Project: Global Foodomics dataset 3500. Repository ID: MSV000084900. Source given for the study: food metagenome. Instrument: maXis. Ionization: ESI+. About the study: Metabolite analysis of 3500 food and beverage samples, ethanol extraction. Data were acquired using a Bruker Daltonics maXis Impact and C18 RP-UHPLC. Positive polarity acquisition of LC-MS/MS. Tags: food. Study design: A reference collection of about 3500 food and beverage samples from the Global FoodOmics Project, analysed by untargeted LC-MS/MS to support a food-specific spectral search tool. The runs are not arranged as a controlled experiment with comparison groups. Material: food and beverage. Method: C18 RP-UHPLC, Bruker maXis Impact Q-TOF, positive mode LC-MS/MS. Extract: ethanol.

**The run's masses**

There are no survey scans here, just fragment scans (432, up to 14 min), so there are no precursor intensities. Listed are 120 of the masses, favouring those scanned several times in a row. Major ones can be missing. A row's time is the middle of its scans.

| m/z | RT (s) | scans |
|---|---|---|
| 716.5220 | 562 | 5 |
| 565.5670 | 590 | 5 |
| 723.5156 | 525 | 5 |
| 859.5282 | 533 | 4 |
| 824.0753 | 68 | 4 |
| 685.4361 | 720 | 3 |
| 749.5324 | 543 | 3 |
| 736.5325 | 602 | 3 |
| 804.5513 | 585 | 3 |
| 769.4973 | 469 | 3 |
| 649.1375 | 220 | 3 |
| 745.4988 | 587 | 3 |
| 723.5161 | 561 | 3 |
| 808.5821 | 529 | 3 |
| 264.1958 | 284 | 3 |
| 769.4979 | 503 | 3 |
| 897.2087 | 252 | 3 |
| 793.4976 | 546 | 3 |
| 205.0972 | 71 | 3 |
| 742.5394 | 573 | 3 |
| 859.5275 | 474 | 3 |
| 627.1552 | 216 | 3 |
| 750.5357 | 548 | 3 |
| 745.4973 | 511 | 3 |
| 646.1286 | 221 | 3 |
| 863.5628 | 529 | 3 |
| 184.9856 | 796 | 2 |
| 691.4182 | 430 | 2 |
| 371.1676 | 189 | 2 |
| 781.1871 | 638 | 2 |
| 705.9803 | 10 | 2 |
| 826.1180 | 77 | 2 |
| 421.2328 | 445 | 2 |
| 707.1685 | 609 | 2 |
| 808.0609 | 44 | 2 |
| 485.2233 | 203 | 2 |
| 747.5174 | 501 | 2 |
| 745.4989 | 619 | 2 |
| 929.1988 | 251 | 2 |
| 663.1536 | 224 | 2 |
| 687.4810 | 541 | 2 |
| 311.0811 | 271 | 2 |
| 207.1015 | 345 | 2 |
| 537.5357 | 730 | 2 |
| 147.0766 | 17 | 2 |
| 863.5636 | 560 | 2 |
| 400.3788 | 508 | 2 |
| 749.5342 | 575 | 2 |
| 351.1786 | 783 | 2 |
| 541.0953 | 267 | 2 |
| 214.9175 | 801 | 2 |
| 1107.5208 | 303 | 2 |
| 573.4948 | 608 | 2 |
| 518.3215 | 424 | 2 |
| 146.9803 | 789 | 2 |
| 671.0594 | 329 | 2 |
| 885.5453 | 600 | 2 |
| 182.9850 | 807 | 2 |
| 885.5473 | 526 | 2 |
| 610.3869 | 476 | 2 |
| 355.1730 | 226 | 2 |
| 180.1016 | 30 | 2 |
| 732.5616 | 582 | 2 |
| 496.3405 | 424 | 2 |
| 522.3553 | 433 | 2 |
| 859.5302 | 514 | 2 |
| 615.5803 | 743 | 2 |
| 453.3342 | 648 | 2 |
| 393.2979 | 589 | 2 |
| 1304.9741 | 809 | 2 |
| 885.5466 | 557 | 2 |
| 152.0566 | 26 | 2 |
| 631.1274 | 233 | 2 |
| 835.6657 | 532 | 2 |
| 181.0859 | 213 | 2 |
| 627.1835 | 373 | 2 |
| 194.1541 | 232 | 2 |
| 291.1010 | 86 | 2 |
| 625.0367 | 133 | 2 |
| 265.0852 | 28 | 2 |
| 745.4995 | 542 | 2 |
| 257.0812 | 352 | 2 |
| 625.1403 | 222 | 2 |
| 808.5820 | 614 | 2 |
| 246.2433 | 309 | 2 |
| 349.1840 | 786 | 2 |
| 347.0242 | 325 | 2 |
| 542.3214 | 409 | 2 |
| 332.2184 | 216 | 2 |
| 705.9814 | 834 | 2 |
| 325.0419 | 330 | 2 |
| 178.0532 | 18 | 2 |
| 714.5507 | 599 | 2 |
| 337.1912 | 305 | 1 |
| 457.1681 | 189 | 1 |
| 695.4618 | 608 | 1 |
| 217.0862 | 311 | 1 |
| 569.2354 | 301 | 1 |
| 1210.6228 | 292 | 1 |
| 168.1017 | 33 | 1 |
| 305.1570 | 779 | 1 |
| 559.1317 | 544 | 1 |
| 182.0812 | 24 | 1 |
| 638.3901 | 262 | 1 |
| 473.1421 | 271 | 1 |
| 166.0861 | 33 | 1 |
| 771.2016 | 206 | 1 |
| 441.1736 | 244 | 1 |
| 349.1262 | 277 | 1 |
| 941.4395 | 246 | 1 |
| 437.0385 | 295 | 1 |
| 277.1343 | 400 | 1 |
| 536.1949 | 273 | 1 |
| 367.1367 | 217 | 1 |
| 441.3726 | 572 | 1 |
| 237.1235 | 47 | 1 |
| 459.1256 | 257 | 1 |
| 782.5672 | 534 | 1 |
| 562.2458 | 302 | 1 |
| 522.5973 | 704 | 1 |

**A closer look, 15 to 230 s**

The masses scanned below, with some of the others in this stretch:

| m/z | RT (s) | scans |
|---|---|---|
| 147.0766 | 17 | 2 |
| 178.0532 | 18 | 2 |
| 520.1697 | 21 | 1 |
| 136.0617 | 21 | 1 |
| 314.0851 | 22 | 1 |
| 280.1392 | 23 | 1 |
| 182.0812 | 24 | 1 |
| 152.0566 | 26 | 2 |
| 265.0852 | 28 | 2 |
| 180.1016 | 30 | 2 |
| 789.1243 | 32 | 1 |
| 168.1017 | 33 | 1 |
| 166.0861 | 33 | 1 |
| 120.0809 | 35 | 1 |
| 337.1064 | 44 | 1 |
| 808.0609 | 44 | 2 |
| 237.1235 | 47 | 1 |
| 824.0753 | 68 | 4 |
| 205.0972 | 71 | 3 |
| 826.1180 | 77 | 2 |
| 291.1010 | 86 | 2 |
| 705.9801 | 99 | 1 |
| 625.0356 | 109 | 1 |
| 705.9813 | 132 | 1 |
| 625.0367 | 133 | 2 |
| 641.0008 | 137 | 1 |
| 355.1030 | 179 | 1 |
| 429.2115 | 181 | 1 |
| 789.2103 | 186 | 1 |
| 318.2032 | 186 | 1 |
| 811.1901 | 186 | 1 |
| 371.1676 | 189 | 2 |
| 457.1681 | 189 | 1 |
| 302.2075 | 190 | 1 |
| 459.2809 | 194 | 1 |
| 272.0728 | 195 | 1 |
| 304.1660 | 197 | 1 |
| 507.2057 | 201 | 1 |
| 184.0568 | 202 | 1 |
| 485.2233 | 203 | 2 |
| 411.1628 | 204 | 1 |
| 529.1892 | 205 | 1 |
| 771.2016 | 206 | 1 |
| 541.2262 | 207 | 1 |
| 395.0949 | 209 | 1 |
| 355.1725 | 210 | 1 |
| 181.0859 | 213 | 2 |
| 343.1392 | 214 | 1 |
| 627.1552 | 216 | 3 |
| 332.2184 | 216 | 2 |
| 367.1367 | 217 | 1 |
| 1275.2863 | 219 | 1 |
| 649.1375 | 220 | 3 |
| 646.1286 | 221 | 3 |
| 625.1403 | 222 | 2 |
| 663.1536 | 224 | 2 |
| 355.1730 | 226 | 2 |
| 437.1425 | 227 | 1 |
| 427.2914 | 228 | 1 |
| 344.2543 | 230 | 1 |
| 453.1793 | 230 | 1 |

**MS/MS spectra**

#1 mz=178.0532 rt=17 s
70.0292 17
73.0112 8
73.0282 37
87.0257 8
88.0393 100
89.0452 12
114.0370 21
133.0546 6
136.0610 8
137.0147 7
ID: Tentatively S-(1-Propenyl)-cysteine sulfoxide, CC=C[S+]([O-])CC(N)C(=O)O (C6H11NO3S, [M+H]+).
Possible structures for C6H11NO3S [M+H]+ (probability): S-(1-Propenyl)-cysteine sulfoxide, CC=C[S+]([O-])CC(N)C(=O)O 0.51; something else 0.49
Peaks: 114.0370 C5H8NS+ (CH2O2 + H2O lost); 88.0393 C3H6NO2+ (C3H6OS lost); 87.0257 C4H7S+ (C2H5NO3 lost); 73.0282 C3H5O2+; 73.0112 C3H5S+; 70.0292 C3H4NO+

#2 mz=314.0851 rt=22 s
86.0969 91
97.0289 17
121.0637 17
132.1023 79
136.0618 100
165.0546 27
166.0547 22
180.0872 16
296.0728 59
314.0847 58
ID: Composition C11H17NNaO8+; not identified further. This scan alone may not settle the call.
Peaks: 314.0847 C11H17NNaO8+ precursor; 180.0872 C6H14NO5+; 165.0546 C9H9O3+; 132.1023 C6H14NO2+; 97.0289 C5H5O2+; 86.0969 C5H12N+

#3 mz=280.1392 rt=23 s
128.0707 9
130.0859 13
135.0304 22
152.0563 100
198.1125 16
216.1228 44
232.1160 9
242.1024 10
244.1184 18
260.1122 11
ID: C11H22NO7+; most likely C11H21NO7 as [M+H]+. No structure assigned. This scan alone may not settle the call.
Possible structures for C11H21NO7 [M+H]+ (probability): N-(1-Deoxy-1-fructosyl)valine, CC(C)C(NCC1(O)OC(CO)C(O)C1O)C(=O)O 0.07; CC(C)C(NCC(=O)C(O)C(O)C(O)CO)C(=O)O 0.06; N-(1-deoxy-fructopyranos-1-yl)-valine betaine, CC(C)C(NCC1(O)OCC(O)C(O)C1O)C(=O)O 0.05; something else 0.82
Peaks: 244.1184 C11H18NO5+ (2 H2O lost); 216.1228 C10H18NO4+ (CH2O2 + H2O lost); 198.1125 C10H16NO3+; 152.0563 C4H10NO5+; 130.0859 C6H12NO2+; 128.0707 C6H10NO2+

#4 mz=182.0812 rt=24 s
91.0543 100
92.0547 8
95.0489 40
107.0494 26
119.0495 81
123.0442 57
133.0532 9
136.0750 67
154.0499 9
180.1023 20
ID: Likely Tyrosine, NC(Cc1ccc(O)cc1)C(=O)O (C9H11NO3, [M+H]+).
Possible structures for C9H11NO3 [M+H]+ (probability): Tyrosine, NC(Cc1ccc(O)cc1)C(=O)O 0.87; something else 0.13
Peaks: 154.0499 C7H8NO3+ (C2H4 lost); 136.0750 C8H10NO+ tyrosine immonium; 123.0442 C7H7O2+ (C2H5NO lost); 119.0495 C8H7O+ (CH5NO2 lost); 107.0494 C7H7O+ hydroxybenzyl; 95.0489 C6H7O+ from *c1ccc(O)cc1; 91.0543 C7H7+ benzyl/tropylium

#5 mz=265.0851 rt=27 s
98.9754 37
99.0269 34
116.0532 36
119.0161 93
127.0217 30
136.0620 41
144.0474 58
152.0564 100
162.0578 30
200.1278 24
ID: Composition C9H17N2O5S+; not identified further.
Peaks: 162.0578 C6H12NO2S+; 144.0474 C6H10NOS+; 127.0217 C6H7OS+; 119.0161 C4H7O2S+; 116.0532 C5H10NS+; 99.0269 C5H7S+; 98.9754 H3O4S+

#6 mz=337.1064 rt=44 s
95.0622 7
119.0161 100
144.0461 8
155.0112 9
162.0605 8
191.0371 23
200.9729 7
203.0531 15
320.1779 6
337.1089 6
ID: Tentatively Glutamyl-S-(C4H7O2)-Cysteine, CC(CSCC(NC(=O)CCC(N)C(=O)O)C(=O)O)C(=O)O or a related isomer (C12H20N2O7S, [M+H]+). Likely class: Carboxylic acids and derivatives.
Possible structures for C12H20N2O7S [M+H]+ (probability): Glutamyl-S-(C4H7O2)-Cysteine, CC(CSCC(NC(=O)CCC(N)C(=O)O)C(=O)O)C(=O)O 0.50; CC(CSCC(NC(=O)C(N)CCC(=O)O)C(=O)O)C(=O)O 0.04; something else 0.46
Peaks: 337.1089 C12H21N2O7S+ precursor; 191.0371 C7H11O4S+; 155.0112 C2H7N2O4S+; 119.0161 C4H7O2S+

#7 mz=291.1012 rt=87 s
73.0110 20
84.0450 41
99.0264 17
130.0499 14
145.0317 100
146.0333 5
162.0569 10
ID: Tentatively CC=CSCC(NC(=O)CCC(N)C(=O)O)C(=O)O (C11H18N2O5S, [M+H]+).
Possible structures for C11H18N2O5S [M+H]+ (probability): CC=CSCC(NC(=O)CCC(N)C(=O)O)C(=O)O 0.64; something else 0.36
Peaks: 145.0317 C6H9O2S+; 130.0499 C5H8NO3+; 99.0264 C5H7S+; 84.0450 C4H6NO+; 73.0110 C3H5S+

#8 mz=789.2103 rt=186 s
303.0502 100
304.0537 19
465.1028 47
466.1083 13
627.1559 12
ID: Composition C33H41O22+; not identified further.
Peaks: 627.1559 C27H31O17+; 465.1028 C21H21O12+; 303.0502 C15H11O7+

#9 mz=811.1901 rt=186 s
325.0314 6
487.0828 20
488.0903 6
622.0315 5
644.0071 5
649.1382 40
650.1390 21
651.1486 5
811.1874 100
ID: C33H40NaO22+; most likely C33H40O22 as [M+Na]+. No structure assigned.

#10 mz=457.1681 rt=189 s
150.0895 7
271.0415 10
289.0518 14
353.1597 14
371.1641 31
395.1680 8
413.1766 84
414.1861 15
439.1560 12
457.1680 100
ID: C19H30NaO11+; most likely C19H30O11 as [M+Na]+. No structure assigned.

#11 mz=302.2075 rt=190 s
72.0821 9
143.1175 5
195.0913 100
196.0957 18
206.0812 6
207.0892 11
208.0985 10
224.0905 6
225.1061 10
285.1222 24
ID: C14H28N3O4+; most likely C14H27N3O4 as [M+H]+. No structure assigned. Some main peaks are unassigned, so the spectrum may be mixed.

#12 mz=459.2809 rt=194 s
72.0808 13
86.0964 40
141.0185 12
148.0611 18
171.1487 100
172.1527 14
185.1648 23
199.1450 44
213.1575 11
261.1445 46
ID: C21H39N4O7+; most likely C21H38N4O7 as [M+H]+. No structure assigned. Likely class: Polypeptides.
Possible structures for C21H38N4O7 [M+H]+ (probability): CCC(C)C(NC(=O)C(NC(=O)C(N)C(C)C)C(C)C)C(=O)NC(CCC(=O)O)C(=O)O 0.14; CC(C)CC(NC(=O)C(NC(=O)C(N)C(C)C)C(C)C)C(=O)NC(CCC(=O)O)C(=O)O (in silico) 0.04; something else 0.82
Peaks: 261.1445 C11H21N2O5+; 199.1450 C10H19N2O2+; 185.1648 C10H21N2O+; 171.1487 C9H19N2O+; 148.0611 C5H10NO4+; 141.0185 C6H5O4+; 86.0964 C5H12N+; 72.0808 C4H10N+

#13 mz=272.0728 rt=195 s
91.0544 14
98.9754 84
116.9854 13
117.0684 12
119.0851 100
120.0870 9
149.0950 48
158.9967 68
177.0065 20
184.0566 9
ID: Low-mass fragments fit 119.0851 C9H11+, 91.0544 C7H7+. No confident formula. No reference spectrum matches.

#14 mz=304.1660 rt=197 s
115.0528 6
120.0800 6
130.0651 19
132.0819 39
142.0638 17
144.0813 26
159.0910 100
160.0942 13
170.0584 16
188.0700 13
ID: [M+H]+ of C16H21N3O3; probably tryptophylvaline, CC(C)C(NC(=O)C(N)Cc1c[nH]c2ccccc12)C(=O)O or a near isomer.
Peaks: 188.0700 C11H10NO2+; 159.0910 C10H11N2+; 144.0813 C10H10N+; 130.0651 C9H8N+; 120.0800 C8H10N+

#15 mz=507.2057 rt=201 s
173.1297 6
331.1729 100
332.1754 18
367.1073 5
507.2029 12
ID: Best ion formula, uncertain: C20H36NaO13+.
Peaks: 507.2029 C20H36NaO13+ precursor; 331.1729 C14H28NaO7+

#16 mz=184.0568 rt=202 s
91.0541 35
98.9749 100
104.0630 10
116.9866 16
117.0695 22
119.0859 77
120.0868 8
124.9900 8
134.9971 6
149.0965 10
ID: Low-mass fragments fit 119.0859 C9H11+. No confident formula. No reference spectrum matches.

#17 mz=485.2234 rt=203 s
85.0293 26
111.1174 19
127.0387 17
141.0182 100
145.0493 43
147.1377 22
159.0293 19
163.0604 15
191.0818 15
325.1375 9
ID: C20H37O13+; most likely C20H36O13 as [M+H]+. No structure assigned.
Peaks: 163.0604 C6H11O5+; 159.0293 C6H7O5+; 147.1377 C8H19O2+; 145.0493 C6H9O4+; 141.0182 C6H5O4+; 127.0387 C6H7O3+; 111.1174 C8H15+; 85.0293 C4H5O2+

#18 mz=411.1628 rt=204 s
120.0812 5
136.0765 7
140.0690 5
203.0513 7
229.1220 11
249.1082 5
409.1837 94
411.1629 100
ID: C18H28NaO9+; most likely C18H28O9 as [M+Na]+. No structure assigned.

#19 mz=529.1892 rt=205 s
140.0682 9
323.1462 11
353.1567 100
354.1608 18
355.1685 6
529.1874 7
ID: Elutes with scan 17, and together they fit one molecule, C20H36O13, as [M+H]+ there and [M+2Na-H]+ here. From this scan alone: Best ion formula, uncertain: C22H34NaO13+.
Peaks: 529.1874 C22H34NaO13+ precursor; 353.1567 C16H26NaO7+; 323.1462 C15H24NaO6+

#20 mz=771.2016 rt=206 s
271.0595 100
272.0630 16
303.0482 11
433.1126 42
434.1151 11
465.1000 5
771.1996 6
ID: C33H39O21+; most likely C33H38O21 as [M+H]+. No structure assigned.
Peaks: 771.1996 C33H39O21+ precursor; 433.1126 C21H21O10+; 271.0595 C15H11O5+

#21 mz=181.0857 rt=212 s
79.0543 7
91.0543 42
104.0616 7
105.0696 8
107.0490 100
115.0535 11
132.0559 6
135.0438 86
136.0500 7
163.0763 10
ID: Tentatively 4-(3-hydroxypropyl)benzoic acid, O=C(O)c1ccc(CCCO)cc1 (C10H12O3, [M+H]+).
Possible structures for C10H12O3 [M+H]+ (probability): 4-(3-hydroxypropyl)benzoic acid, O=C(O)c1ccc(CCCO)cc1 0.50; something else 0.50
Peaks: 163.0763 C10H11O2+ (H2O lost); 135.0438 C8H7O2+ (C2H6O lost); 115.0535 C9H7+; 107.0490 C7H7O+ (C3H6O2 lost); 105.0696 C8H9+ (C2H4O3 lost); 91.0543 C7H7+ (C3H6O3 lost); 79.0543 C6H7+

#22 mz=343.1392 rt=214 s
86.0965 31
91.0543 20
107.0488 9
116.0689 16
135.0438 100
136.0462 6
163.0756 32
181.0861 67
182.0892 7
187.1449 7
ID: Neutral losses: C6H10O5 to 181.0861, C6H12O6 to 163.0756. Low-mass fragments fit 107.0488 C7H7O+, 91.0543 C7H7+, 86.0965 C5H12N+. Commonly read as 91.0543 (benzyl or tropylium), 86.0965 (leucine or isoleucine immonium), though other structures fit. No confident formula. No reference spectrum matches.

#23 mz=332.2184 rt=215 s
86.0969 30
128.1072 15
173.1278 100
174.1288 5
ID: C15H30N3O5+; most likely C15H29N3O5 as [M+H]+. No structure assigned. Likely class: Carboxylic acids and derivatives.
Possible structures for C15H29N3O5 [M+H]+ (probability): Ser-Ile-Ile, CCC(C)C(NC(=O)C(NC(=O)C(N)CO)C(C)CC)C(=O)O 0.16; Ser-Ile-Leu, CCC(C)C(NC(=O)C(N)CO)C(=O)NC(CC(C)C)C(=O)O 0.10; Ser-Leu-Leu, CC(C)CC(NC(=O)C(CC(C)C)NC(=O)C(N)CO)C(=O)O 0.04; Ser-Leu-Ile, CCC(C)C(NC(=O)C(CC(C)C)NC(=O)C(N)CO)C(=O)O 0.04; something else 0.66
Peaks: 173.1278 C8H17N2O2+; 128.1072 C7H14NO+; 86.0969 C5H12N+

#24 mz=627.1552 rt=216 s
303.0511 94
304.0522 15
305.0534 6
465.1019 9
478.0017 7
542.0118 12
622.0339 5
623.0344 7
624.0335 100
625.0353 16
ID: Best ion formula, uncertain: C27H31O17+. Some main peaks are unassigned, so the spectrum may be mixed.

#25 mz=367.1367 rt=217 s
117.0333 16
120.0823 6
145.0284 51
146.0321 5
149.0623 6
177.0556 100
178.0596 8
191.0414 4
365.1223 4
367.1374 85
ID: Best ion formula, uncertain: C16H24NaO8+. Another ion of the same compound would help confirm this.
Peaks: 367.1374 C16H24NaO8+ precursor; 177.0556 C10H9O3+; 145.0284 C9H5O2+; 117.0333 C8H5O+

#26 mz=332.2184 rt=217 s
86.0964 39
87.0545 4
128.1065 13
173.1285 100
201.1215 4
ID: C15H30N3O5+; most likely C15H29N3O5 as [M+H]+. No structure assigned. Likely class: Carboxylic acids and derivatives.
Possible structures for C15H29N3O5 [M+H]+ (probability): Ser-Ile-Ile, CCC(C)C(NC(=O)C(NC(=O)C(N)CO)C(C)CC)C(=O)O 0.16; Ser-Ile-Leu, CCC(C)C(NC(=O)C(N)CO)C(=O)NC(CC(C)C)C(=O)O 0.10; Ser-Leu-Leu, CC(C)CC(NC(=O)C(CC(C)C)NC(=O)C(N)CO)C(=O)O 0.04; Ser-Leu-Ile, CCC(C)C(NC(=O)C(CC(C)C)NC(=O)C(N)CO)C(=O)O 0.04; something else 0.66
Peaks: 173.1285 C8H17N2O2+; 128.1065 C7H14NO+; 87.0545 C3H7N2O+; 86.0964 C5H12N+

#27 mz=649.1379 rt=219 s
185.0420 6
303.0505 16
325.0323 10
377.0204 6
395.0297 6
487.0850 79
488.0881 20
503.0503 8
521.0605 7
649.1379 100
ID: Tentatively q-Gal-glu, O=c1c(OC2OC(CO)C(O)C(O)C2O)c(-c2ccc(O)c(O)c2)oc2cc(OC3OC(CO)C(O)C(O)C3O)cc(O)c12 or a related isomer (C27H30O17, [M+Na]+). Likely class: Flavonoids.
Possible structures for C27H30O17 [M+Na]+ (probability): q-Gal-glu, O=c1c(OC2OC(CO)C(O)C(O)C2O)c(-c2ccc(O)c(O)c2)oc2cc(OC3OC(CO)C(O)C(O)C3O)cc(O)c12 0.10; something else 0.90
Peaks: 649.1379 C27H30NaO17+ precursor; 487.0850 C21H20NaO12+; 325.0323 C15H10NaO7+; 303.0505 C15H11O7+; 185.0420 C6H10NaO5+

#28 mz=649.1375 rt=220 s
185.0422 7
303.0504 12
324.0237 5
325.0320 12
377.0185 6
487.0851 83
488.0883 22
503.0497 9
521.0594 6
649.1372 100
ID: Tentatively q-Gal-glu, O=c1c(OC2OC(CO)C(O)C(O)C2O)c(-c2ccc(O)c(O)c2)oc2cc(OC3OC(CO)C(O)C(O)C3O)cc(O)c12 or a related isomer (C27H30O17, [M+Na]+).
Possible structures for C27H30O17 [M+Na]+ (probability): q-Gal-glu, O=c1c(OC2OC(CO)C(O)C(O)C2O)c(-c2ccc(O)c(O)c2)oc2cc(OC3OC(CO)C(O)C(O)C3O)cc(O)c12 0.10; something else 0.90
Peaks: 649.1372 C27H30NaO17+ precursor; 487.0851 C21H20NaO12+; 325.0320 C15H10NaO7+; 303.0504 C15H11O7+; 185.0422 C6H10NaO5+

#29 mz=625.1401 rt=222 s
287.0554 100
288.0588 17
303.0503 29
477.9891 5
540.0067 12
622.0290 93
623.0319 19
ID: C27H29O17+; most likely C27H28O17 as [M+H]+. No structure assigned.

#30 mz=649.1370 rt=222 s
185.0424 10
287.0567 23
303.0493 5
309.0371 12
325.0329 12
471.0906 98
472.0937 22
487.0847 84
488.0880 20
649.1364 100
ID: C27H30NaO17+; most likely C27H30O17 as [M+Na]+. No structure assigned.
Peaks: 649.1364 C27H30NaO17+ precursor; 487.0847 C21H20NaO12+; 325.0329 C15H10NaO7+; 309.0371 C15H10NaO6+; 303.0493 C15H11O7+; 185.0424 C6H10NaO5+

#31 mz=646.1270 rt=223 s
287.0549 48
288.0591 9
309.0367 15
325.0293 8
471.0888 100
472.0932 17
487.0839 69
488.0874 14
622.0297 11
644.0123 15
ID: No confident formula. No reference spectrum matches.

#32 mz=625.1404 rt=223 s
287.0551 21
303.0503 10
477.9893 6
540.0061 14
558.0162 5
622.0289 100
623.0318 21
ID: Best ion formula, uncertain: C27H29O17+. This scan alone may not settle the call. Some main peaks are unassigned, so the spectrum may be mixed.

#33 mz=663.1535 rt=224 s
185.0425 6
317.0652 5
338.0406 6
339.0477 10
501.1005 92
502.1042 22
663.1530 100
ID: Isorhamnetin-3,7-di-O-glucoside, COc1cc(-c2oc3cc(OC4OC(CO)C(O)C(O)C4O)cc(O)c3c(=O)c2OC2OC(CO)C(O)C(O)C2O)ccc1O or a close isomer (C28H32O17, [M+Na]+).
Possible structures for C28H32O17 [M+Na]+ (probability): Isorhamnetin-3,7-di-O-glucoside, COc1cc(-c2oc3cc(OC4OC(CO)C(O)C(O)C4O)cc(O)c3c(=O)c2OC2OC(CO)C(O)C(O)C2O)ccc1O 0.11; COc1ccc(-c2cc(=O)c3c(O)c(OC4OC(CO)C(O)C(O)C4O)c(O)c(OC4OC(CO)C(O)C(O)C4O)c3o2)cc1 0.05; COc1cc(-c2oc3cc(O)cc(O)c3c(=O)c2OC2OC(CO)C(O)C(O)C2O)ccc1OC1OC(CO)C(O)C(O)C1O 0.04; something else 0.80
Peaks: 663.1530 C28H32NaO17+ precursor; 501.1005 C22H22NaO12+; 339.0477 C16H12NaO7+; 317.0652 C16H13O7+; 185.0425 C6H10NaO5+

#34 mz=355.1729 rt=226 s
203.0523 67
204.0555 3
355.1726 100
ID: Best ion formula, uncertain: C16H28NaO7+.
Possible structures for C16H28O7 [M+Na]+ (probability): p-Menth-1-ene-4,6-diol 4-glucoside, CC1=CCC(OC2OC(CO)C(O)C(O)C2O)(C(C)C)CC1O 0.04; CC(C)C1(OC2OC(CO)C(O)C(O)C2O)CC=C(CO)CC1 0.04; 6Z-8-Hydroxygeraniol 8-O-glucoside, CC(=CCCC(C)=CCOC1OC(CO)C(O)C(O)C1O)CO 0.03; something else 0.89
Peaks: 355.1726 C16H28NaO7+ precursor; 203.0523 C6H12NaO6+

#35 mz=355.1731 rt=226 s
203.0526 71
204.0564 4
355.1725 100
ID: Best ion formula, uncertain: C16H28NaO7+.
Possible structures for C16H28O7 [M+Na]+ (probability): p-Menth-1-ene-4,6-diol 4-glucoside, CC1=CCC(OC2OC(CO)C(O)C(O)C2O)(C(C)C)CC1O 0.04; CC(C)C1(OC2OC(CO)C(O)C(O)C2O)CC=C(CO)CC1 0.04; 6Z-8-Hydroxygeraniol 8-O-glucoside, CC(=CCCC(C)=CCOC1OC(CO)C(O)C(O)C1O)CO 0.03; something else 0.89
Peaks: 355.1725 C16H28NaO7+ precursor; 203.0526 C6H12NaO6+

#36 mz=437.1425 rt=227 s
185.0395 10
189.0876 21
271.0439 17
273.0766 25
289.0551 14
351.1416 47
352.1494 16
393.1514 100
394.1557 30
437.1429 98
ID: C19H26NaO10+; most likely C19H26O10 as [M+Na]+. No structure assigned.
Peaks: 437.1429 C19H26NaO10+ precursor; 393.1514 C18H26NaO8+ (CO2 lost); 352.1494 C16H25NaO7+•; 351.1416 C16H24NaO7+ (C3H2O3 lost); 289.0551 C11H13O9+; 271.0439 C11H11O8+

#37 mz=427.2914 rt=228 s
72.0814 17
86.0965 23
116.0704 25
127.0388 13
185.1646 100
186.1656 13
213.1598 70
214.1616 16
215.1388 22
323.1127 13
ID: Best ion formula, uncertain: C21H39N4O5+.
Possible structures for C21H38N4O5 [M+H]+ (probability): CCC(C)C(N)C(=O)NC(C(=O)NC(C(=O)N1CCCC1C(=O)O)C(C)C)C(C)C (in silico) 0.04; CC(C)CC(NC(=O)C(N)C(C)C)C(=O)N1CCCC1C(=O)NC(C(=O)O)C(C)C 0.03; CC(C)CC(NC(=O)C(N)C(C)C)C(=O)NC(C(=O)N1CCCC1C(=O)O)C(C)C (in silico) 0.03; CC(C)CC(N)C(=O)NC(C(=O)NC(C(=O)N1CCCC1C(=O)O)C(C)C)C(C)C (in silico) 0.03; something else 0.87
Peaks: 215.1388 C10H19N2O3+; 213.1598 C11H21N2O2+; 185.1646 C10H21N2O+; 127.0388 C6H7O3+; 116.0704 C5H10NO2+; 86.0965 C5H12N+; 72.0814 C4H10N+

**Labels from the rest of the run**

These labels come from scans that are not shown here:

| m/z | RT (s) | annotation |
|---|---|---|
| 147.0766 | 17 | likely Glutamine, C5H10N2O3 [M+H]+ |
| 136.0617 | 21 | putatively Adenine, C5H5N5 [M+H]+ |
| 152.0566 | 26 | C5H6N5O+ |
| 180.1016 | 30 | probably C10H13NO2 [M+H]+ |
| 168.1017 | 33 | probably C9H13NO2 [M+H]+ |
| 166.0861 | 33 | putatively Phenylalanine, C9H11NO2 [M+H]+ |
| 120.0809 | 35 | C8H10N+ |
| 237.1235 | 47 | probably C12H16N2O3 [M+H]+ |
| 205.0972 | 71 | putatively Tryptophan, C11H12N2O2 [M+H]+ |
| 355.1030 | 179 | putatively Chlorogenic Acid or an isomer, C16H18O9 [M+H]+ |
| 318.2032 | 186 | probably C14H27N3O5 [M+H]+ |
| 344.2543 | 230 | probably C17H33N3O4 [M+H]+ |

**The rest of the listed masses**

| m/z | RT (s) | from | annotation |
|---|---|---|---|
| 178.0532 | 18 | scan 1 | tentatively S-(1-Propenyl)-cysteine sulfoxide, C6H11NO3S [M+H]+ |
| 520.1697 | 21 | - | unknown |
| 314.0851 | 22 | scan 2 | probably C11H17NNaO8+ |
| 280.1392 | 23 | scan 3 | probably C11H21NO7 [M+H]+ |
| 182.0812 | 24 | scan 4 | likely Tyrosine, C9H11NO3 [M+H]+ |
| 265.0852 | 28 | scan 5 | C9H17N2O5S+ |
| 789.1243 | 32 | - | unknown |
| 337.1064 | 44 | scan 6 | tentatively Glutamyl-S-(C4H7O2)-Cysteine or an isomer, C12H20N2O7S [M+H]+ |
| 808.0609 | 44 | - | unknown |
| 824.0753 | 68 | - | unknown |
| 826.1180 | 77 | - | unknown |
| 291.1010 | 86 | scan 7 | tentatively CC=CSCC(NC(=O)CCC(N)C(=O)O)C(=O)O, C11H18N2O5S [M+H]+ |
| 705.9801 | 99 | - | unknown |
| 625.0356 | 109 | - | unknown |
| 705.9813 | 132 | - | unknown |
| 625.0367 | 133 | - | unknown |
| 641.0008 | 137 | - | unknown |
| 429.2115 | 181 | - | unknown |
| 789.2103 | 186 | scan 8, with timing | probably [M+H]+ of the molecule that gives 811.1901 (C33H40O22) |
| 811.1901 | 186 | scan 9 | probably C33H40O22 [M+Na]+ |
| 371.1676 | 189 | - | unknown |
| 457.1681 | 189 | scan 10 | probably C19H30O11 [M+Na]+ |
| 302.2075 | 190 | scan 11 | probably C14H27N3O4 [M+H]+ (the spectrum may be mixed) |
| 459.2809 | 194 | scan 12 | probably C21H38N4O7 [M+H]+ |
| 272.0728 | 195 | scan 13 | unknown |
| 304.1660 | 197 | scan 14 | likely tryptophylvaline or an isomer, C16H21N3O3 [M+H]+ |
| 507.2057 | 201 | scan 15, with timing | probably [M+Na]+ of the molecule that gives 485.2233 (C20H36O13) |
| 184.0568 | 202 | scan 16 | unknown |
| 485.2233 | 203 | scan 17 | probably C20H36O13 [M+H]+ |
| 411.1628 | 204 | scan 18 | probably C18H28O9 [M+Na]+ |
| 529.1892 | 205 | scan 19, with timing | tentatively C22H34NaO13+, though it may just be [M+2Na-H]+ of the molecule that gives 485.2233 (C20H36O13) |
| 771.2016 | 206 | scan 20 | probably C33H38O21 [M+H]+ |
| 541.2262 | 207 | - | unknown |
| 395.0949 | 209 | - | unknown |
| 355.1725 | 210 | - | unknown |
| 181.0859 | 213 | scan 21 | tentatively 4-(3-hydroxypropyl)benzoic acid, C10H12O3 [M+H]+ |
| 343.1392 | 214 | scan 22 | unknown |
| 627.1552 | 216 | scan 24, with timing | probably [M+H]+ of the molecule that gives 649.1375 (tentatively q-Gal-glu or an isomer) |
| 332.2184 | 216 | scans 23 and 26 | probably C15H29N3O5 [M+H]+ |
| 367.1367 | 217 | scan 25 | tentatively C16H24NaO8+ |
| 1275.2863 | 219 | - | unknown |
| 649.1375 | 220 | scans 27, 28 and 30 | tentatively q-Gal-glu or an isomer, C27H30O17 [M+Na]+ |
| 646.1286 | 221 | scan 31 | unknown |
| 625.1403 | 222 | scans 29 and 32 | probably C27H28O17 [M+H]+ |
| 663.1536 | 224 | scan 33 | Isorhamnetin-3,7-di-O-glucoside or an isomer, C28H32O17 [M+Na]+ |
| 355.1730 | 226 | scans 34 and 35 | tentatively C16H28NaO7+ |
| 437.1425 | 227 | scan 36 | probably C19H26O10 [M+Na]+ |
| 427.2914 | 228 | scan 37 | tentatively C21H39N4O5+ |
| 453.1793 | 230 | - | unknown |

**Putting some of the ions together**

- At 186 s, 2 masses probably come from one molecule, C33H40O22: 811.1901 [M+Na]+ and 789.2103 [M+H]+.
- At 203 s, 2 masses probably come from one molecule, C20H36O13: 485.2233 [M+H]+ and 507.2057 [M+Na]+.
- At 220 s, 2 masses probably come from one molecule, tentatively q-Gal-glu or an isomer (C27H30O17): 649.1375 [M+Na]+ and 627.1552 [M+H]+.